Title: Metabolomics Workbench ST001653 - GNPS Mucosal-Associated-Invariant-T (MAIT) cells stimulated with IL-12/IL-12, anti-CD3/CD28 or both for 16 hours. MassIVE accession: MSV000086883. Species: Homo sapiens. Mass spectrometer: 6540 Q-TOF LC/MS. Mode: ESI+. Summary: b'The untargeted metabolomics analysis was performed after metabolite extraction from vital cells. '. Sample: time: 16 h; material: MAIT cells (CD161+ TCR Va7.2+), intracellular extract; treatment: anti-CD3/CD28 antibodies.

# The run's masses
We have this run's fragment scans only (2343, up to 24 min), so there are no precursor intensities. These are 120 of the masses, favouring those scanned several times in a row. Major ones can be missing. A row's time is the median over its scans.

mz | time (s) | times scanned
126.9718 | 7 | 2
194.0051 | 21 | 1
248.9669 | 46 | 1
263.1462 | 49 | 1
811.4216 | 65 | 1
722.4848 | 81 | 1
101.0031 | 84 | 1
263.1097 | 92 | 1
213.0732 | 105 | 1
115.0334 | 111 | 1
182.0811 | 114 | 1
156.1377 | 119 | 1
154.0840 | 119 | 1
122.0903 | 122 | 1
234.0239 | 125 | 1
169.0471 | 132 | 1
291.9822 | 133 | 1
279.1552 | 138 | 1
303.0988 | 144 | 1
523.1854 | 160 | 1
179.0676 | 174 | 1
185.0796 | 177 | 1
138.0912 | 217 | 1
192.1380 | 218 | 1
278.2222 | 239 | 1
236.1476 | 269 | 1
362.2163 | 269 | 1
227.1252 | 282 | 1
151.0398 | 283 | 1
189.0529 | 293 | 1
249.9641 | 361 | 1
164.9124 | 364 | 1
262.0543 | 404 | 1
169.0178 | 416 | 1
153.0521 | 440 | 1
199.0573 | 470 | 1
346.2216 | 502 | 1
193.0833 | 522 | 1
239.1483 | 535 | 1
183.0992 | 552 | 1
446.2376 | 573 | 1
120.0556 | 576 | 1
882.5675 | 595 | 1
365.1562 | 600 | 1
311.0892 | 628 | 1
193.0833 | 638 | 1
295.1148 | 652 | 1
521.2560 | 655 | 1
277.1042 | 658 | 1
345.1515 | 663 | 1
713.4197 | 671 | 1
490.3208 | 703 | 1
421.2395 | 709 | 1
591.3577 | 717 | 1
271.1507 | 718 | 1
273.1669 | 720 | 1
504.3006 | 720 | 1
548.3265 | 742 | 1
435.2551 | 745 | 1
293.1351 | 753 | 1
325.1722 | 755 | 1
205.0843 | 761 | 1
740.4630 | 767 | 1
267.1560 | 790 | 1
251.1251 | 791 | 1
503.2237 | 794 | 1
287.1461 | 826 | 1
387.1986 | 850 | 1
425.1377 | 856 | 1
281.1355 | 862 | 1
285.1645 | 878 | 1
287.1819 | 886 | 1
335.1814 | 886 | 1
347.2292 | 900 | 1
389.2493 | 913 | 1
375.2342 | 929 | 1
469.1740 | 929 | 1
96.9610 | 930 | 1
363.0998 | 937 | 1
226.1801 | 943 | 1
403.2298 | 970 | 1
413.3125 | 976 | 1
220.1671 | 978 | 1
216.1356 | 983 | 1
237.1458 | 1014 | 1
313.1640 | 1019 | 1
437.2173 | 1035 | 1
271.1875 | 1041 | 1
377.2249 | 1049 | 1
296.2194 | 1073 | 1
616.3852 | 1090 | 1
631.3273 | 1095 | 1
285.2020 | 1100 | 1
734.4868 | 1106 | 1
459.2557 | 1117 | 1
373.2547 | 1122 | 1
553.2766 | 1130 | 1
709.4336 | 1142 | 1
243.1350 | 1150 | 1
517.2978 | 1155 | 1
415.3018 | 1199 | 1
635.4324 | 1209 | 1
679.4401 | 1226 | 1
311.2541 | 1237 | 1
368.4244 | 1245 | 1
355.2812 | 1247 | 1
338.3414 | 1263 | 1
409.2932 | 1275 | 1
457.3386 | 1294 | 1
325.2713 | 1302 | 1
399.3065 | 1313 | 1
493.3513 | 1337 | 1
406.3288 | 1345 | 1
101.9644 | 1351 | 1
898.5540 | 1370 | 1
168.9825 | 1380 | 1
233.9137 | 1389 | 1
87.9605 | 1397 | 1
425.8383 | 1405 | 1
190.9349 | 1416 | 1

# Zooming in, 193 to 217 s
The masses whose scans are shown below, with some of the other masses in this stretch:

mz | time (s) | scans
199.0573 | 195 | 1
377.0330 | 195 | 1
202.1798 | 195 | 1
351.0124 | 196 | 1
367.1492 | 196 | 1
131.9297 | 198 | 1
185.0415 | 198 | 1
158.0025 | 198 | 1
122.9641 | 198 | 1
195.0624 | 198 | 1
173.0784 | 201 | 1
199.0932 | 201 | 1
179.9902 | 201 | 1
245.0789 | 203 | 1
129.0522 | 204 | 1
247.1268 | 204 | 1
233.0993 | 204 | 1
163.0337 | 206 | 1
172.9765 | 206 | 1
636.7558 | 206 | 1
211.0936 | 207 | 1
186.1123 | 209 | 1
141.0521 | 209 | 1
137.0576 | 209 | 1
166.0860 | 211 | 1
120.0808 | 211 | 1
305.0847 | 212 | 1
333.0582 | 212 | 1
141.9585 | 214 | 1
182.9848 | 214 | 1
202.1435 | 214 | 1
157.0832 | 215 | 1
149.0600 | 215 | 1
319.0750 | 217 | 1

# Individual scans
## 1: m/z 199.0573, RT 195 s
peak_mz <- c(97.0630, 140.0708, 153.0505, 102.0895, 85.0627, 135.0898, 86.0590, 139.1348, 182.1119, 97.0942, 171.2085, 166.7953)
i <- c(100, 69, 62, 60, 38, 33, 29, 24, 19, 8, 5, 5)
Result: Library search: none. No confident formula. Precursor loses CH2O2 to 153.0505.

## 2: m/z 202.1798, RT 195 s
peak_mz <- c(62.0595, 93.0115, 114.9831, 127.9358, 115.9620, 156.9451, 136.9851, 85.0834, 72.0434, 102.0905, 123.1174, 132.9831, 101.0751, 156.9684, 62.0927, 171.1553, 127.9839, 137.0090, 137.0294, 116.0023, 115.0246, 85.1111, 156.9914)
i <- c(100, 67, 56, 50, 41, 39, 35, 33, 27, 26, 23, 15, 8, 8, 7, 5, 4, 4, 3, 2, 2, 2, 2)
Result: Tentative composition C11H24NO2+. Much of the strong signal is not assigned to this ion.

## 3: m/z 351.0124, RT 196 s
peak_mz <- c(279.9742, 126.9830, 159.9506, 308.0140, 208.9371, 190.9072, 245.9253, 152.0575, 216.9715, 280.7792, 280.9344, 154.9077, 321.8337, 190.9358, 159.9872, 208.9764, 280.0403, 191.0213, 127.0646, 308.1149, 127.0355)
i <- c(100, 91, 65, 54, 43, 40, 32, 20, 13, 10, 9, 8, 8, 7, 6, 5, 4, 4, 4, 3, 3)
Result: Reads as inorganic or metal-containing ion. Confidence 0.65.

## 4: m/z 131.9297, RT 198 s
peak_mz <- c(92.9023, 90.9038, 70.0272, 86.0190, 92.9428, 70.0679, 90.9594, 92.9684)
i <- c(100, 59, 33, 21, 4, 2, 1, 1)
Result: Reads as inorganic or metal-containing ion. Confidence 0.80.

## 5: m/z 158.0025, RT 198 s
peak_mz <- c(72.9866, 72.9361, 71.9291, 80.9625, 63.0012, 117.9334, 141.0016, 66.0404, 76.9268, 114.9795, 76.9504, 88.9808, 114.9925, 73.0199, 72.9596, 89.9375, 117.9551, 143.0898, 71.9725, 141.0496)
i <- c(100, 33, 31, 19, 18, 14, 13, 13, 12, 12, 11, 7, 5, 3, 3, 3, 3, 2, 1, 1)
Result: Reads as inorganic or metal-containing ion. Confidence 0.65.

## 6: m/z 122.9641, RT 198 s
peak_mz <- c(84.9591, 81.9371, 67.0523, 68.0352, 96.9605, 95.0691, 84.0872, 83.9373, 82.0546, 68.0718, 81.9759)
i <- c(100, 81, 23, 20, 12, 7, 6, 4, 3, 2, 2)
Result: Reads as inorganic or metal-containing ion. Confidence 0.80.

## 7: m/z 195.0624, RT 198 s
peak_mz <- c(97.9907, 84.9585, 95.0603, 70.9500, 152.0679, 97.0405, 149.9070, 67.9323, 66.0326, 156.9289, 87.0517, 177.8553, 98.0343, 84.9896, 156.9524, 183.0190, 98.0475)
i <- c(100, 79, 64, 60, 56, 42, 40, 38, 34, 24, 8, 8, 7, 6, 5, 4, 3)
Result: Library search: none. No confident formula. Fragments with one fitting formula: 98.0343 C3H4N3O+.

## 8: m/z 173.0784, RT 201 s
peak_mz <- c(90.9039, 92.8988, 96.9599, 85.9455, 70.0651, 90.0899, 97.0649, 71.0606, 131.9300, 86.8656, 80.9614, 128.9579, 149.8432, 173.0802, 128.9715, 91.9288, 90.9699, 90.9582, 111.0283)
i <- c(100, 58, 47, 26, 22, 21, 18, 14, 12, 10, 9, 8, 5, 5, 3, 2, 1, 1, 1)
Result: Reads as inorganic or metal-containing ion. Confidence 0.80.

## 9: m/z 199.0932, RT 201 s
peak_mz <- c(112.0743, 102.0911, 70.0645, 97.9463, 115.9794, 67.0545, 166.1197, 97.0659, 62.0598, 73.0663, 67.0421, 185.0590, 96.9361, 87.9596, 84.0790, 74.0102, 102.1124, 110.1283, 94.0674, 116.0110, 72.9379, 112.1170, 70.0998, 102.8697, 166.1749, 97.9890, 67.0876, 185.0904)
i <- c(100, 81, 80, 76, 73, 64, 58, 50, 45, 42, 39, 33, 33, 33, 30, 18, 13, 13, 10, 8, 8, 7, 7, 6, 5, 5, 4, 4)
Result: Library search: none. No confident formula. Fragments with one fitting formula: 70.0645 C4H8N+, 62.0598 C2H8NO+. Often a marker: 70.0645 (proline immonium); isomers are possible.

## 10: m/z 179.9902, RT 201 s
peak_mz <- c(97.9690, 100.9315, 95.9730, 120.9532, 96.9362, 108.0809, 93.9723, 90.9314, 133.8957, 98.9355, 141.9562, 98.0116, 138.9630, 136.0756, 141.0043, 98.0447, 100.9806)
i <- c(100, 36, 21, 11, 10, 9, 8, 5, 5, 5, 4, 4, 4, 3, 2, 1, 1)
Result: Reads as inorganic or metal-containing ion. Confidence 0.80.

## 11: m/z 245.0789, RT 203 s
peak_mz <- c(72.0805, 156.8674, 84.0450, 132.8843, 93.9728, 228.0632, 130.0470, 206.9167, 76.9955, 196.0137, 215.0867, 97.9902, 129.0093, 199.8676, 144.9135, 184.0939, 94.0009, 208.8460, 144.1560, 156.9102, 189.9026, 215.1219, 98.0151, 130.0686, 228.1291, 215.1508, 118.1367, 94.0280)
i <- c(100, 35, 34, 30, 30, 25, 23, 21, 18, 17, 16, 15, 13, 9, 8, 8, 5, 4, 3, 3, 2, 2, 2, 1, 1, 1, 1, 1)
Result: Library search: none. No confident formula. Fragments with one fitting formula: 84.0450 C4H6NO+, 72.0805 C4H10N+. Often a marker: 84.0450 (glutamate or glutamine fragment); isomers are possible.

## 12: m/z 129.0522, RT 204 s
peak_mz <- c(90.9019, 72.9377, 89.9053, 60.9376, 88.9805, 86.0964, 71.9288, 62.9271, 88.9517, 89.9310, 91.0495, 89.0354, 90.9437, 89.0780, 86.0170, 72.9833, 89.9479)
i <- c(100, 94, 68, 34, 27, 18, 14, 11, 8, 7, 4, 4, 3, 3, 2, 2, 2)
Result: Reads as inorganic or metal-containing ion. This scan alone may not settle the call. Confidence 0.78.

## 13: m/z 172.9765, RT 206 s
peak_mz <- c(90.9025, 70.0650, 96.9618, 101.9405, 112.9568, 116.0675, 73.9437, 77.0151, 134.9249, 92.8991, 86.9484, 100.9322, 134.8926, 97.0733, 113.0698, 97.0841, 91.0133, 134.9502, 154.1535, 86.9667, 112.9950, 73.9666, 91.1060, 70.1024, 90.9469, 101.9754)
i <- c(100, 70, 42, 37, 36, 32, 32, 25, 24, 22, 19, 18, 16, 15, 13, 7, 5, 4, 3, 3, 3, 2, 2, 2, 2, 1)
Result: Reads as inorganic or metal-containing ion. Confidence 0.65.

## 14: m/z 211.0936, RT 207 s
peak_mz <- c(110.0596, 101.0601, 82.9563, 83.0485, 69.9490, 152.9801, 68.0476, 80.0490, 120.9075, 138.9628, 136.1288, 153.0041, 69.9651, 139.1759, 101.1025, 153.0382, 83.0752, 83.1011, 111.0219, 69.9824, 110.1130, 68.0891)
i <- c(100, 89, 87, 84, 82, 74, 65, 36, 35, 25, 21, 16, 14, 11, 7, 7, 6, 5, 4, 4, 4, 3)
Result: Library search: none. No confident formula. Fragments with one fitting formula: 101.0601 C5H9O2+, 80.0490 C5H6N+.

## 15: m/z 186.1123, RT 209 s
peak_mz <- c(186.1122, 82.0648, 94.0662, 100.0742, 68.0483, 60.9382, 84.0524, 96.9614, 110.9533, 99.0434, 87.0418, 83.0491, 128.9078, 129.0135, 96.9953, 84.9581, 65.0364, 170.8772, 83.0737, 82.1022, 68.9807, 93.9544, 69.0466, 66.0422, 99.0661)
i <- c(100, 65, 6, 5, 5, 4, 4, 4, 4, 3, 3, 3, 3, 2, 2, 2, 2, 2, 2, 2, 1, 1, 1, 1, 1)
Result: C9H16NO3+; most likely C9H15NO3 as [M+H]+. No structure assigned. Confidence 0.83.
Candidates for C9H15NO3 [M+H]+, with the chance of each: 4-cyclopropyloxy-1-methylpyrrolidine-2-carboxylic acid, CN1CC(OC2CC2)CC1C(=O)O 26% | COC(=O)C1CC2NC1CCC2O 9% | Ecgonine, CN1C2CCC1C(C(=O)O)C(O)C2 7% | other 58%
Annotated peaks: 186.1122 = C9H16NO3+ precursor | 99.0434 = C5H7O2+ | 83.0491 = C5H7O+ | 82.0648 = C5H8N+ | 68.0483 = C4H6N+

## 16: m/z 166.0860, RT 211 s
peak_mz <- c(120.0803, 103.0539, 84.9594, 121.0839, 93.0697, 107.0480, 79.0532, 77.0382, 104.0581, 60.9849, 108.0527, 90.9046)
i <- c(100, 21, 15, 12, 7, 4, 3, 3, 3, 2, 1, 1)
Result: [M+H]+ of Phenylalanine (C9H11NO2); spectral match. NC(Cc1ccccc1)C(=O)O.
Annotated peaks: 120.0803 = C8H10N+ phenylalanine immonium | 107.0480 = C7H7O+ | 103.0539 = C8H7+ | 93.0697 = C7H9+ (piece *Cc1ccccc1) | 79.0532 = C6H7+ (piece *c1ccccc1) | 77.0382 = C6H5+ phenyl

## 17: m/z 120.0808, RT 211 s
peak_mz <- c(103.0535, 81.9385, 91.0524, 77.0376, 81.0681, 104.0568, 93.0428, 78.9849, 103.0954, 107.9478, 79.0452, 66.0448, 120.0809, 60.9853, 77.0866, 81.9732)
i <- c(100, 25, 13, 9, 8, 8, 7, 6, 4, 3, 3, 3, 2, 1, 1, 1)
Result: Composition C8H10N+; not identified further. This scan alone may not settle the call. Confidence 0.98.
Annotated peaks: 120.0809 = C8H10N+ precursor | 103.0535 = C8H7+ | 77.0376 = C6H5+

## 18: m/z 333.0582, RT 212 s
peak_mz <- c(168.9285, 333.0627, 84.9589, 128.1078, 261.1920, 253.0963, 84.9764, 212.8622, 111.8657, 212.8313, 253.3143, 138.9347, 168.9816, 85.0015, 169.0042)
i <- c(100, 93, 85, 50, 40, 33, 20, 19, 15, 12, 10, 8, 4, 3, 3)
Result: Reads as inorganic or metal-containing ion. Confidence 0.65.

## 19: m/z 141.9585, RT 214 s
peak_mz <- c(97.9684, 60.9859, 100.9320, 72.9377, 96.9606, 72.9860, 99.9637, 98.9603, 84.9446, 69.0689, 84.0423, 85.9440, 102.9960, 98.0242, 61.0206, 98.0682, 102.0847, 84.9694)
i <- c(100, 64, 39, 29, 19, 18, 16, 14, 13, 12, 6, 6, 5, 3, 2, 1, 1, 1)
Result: Reads as inorganic or metal-containing ion. Confidence 0.80.

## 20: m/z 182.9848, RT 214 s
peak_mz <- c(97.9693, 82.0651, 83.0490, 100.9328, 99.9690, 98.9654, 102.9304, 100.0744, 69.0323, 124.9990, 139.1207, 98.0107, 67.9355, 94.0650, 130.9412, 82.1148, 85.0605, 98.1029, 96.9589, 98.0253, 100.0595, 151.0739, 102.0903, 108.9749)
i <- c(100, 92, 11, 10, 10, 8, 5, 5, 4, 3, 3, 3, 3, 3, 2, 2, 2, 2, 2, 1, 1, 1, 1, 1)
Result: Reads as inorganic or metal-containing ion. This scan alone may not settle the call. Confidence 0.78.

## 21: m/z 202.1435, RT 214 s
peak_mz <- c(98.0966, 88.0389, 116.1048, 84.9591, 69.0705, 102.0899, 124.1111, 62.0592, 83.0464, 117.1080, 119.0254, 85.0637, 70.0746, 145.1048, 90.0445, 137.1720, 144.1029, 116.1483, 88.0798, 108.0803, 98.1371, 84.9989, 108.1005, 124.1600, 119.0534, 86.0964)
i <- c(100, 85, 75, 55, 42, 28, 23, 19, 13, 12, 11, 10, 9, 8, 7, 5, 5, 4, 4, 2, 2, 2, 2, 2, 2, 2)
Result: C10H20NO3+; most likely C10H19NO3 as [M+H]+. No structure assigned. Confidence 0.84.
Annotated peaks: 124.1111 = C8H14N+ | 98.0966 = C6H12N+ | 88.0389 = C3H6NO2+ | 85.0637 = C5H9O+ | 69.0705 = C5H9+ | 62.0592 = C2H8NO+

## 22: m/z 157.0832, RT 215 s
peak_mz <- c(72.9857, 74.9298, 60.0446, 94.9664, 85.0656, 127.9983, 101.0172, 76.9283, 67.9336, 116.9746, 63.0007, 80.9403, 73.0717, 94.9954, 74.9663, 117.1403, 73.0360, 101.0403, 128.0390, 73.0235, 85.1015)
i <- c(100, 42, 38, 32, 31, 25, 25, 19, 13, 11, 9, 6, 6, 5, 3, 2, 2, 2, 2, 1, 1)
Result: Reads as inorganic or metal-containing ion. This scan alone may not settle the call. Confidence 0.78.

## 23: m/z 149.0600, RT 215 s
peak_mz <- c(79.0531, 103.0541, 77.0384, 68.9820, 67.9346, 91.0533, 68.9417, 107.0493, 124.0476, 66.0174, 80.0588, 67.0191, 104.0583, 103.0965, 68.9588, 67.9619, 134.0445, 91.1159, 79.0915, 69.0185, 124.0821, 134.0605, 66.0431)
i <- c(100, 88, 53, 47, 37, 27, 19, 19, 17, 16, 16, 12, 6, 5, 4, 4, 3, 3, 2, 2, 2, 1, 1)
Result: C9H9O2+; most likely C9H8O2 as [M+H]+. No structure assigned. This scan alone may not settle the call. Confidence 0.87.
Annotated peaks: 107.0493 = C7H7O+ | 103.0541 = C8H7+ | 91.0533 = C7H7+ | 79.0531 = C6H7+ | 77.0384 = C6H5+

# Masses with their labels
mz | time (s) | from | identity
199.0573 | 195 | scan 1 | no label
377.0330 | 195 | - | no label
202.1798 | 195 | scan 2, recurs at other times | tentatively C11H24NO2+ (the spectrum may be mixed) (perhaps background, or a peak's tail)
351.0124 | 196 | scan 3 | probably an inorganic or metal-containing ion
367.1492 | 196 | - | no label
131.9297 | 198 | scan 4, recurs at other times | probably an inorganic or metal-containing ion (perhaps background, or a peak's tail)
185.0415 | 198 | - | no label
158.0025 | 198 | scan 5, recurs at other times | probably an inorganic or metal-containing ion (perhaps background, or a peak's tail)
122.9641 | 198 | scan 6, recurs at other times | probably an inorganic or metal-containing ion (perhaps background, or a peak's tail)
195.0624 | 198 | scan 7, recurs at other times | no label (perhaps background, or a peak's tail)
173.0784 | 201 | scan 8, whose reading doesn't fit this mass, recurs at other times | no label (perhaps background, or a peak's tail)
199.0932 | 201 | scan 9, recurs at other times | no label (perhaps background, or a peak's tail)
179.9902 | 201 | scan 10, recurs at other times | probably an inorganic or metal-containing ion (perhaps background, or a peak's tail)
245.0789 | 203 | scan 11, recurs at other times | no label (perhaps background, or a peak's tail)
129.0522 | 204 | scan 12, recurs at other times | probably an inorganic or metal-containing ion (perhaps background, or a peak's tail)
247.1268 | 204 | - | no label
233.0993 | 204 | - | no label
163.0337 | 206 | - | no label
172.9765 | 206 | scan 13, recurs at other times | probably an inorganic or metal-containing ion (perhaps background, or a peak's tail)
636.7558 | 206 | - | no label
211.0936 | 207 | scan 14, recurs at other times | no label (perhaps background, or a peak's tail)
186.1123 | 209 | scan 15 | probably C9H15NO3 [M+H]+
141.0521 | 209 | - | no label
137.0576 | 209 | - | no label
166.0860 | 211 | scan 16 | putatively Phenylalanine, C9H11NO2 [M+H]+
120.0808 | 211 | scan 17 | probably C8H10N+
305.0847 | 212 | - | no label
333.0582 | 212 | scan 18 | probably an inorganic or metal-containing ion
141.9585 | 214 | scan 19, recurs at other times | probably an inorganic or metal-containing ion (perhaps background, or a peak's tail)
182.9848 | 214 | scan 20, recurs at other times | probably an inorganic or metal-containing ion (perhaps background, or a peak's tail)
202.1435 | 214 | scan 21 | probably C10H19NO3 [M+H]+
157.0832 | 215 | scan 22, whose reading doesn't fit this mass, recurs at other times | no label (perhaps background, or a peak's tail)
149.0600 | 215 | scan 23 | probably C9H8O2 [M+H]+
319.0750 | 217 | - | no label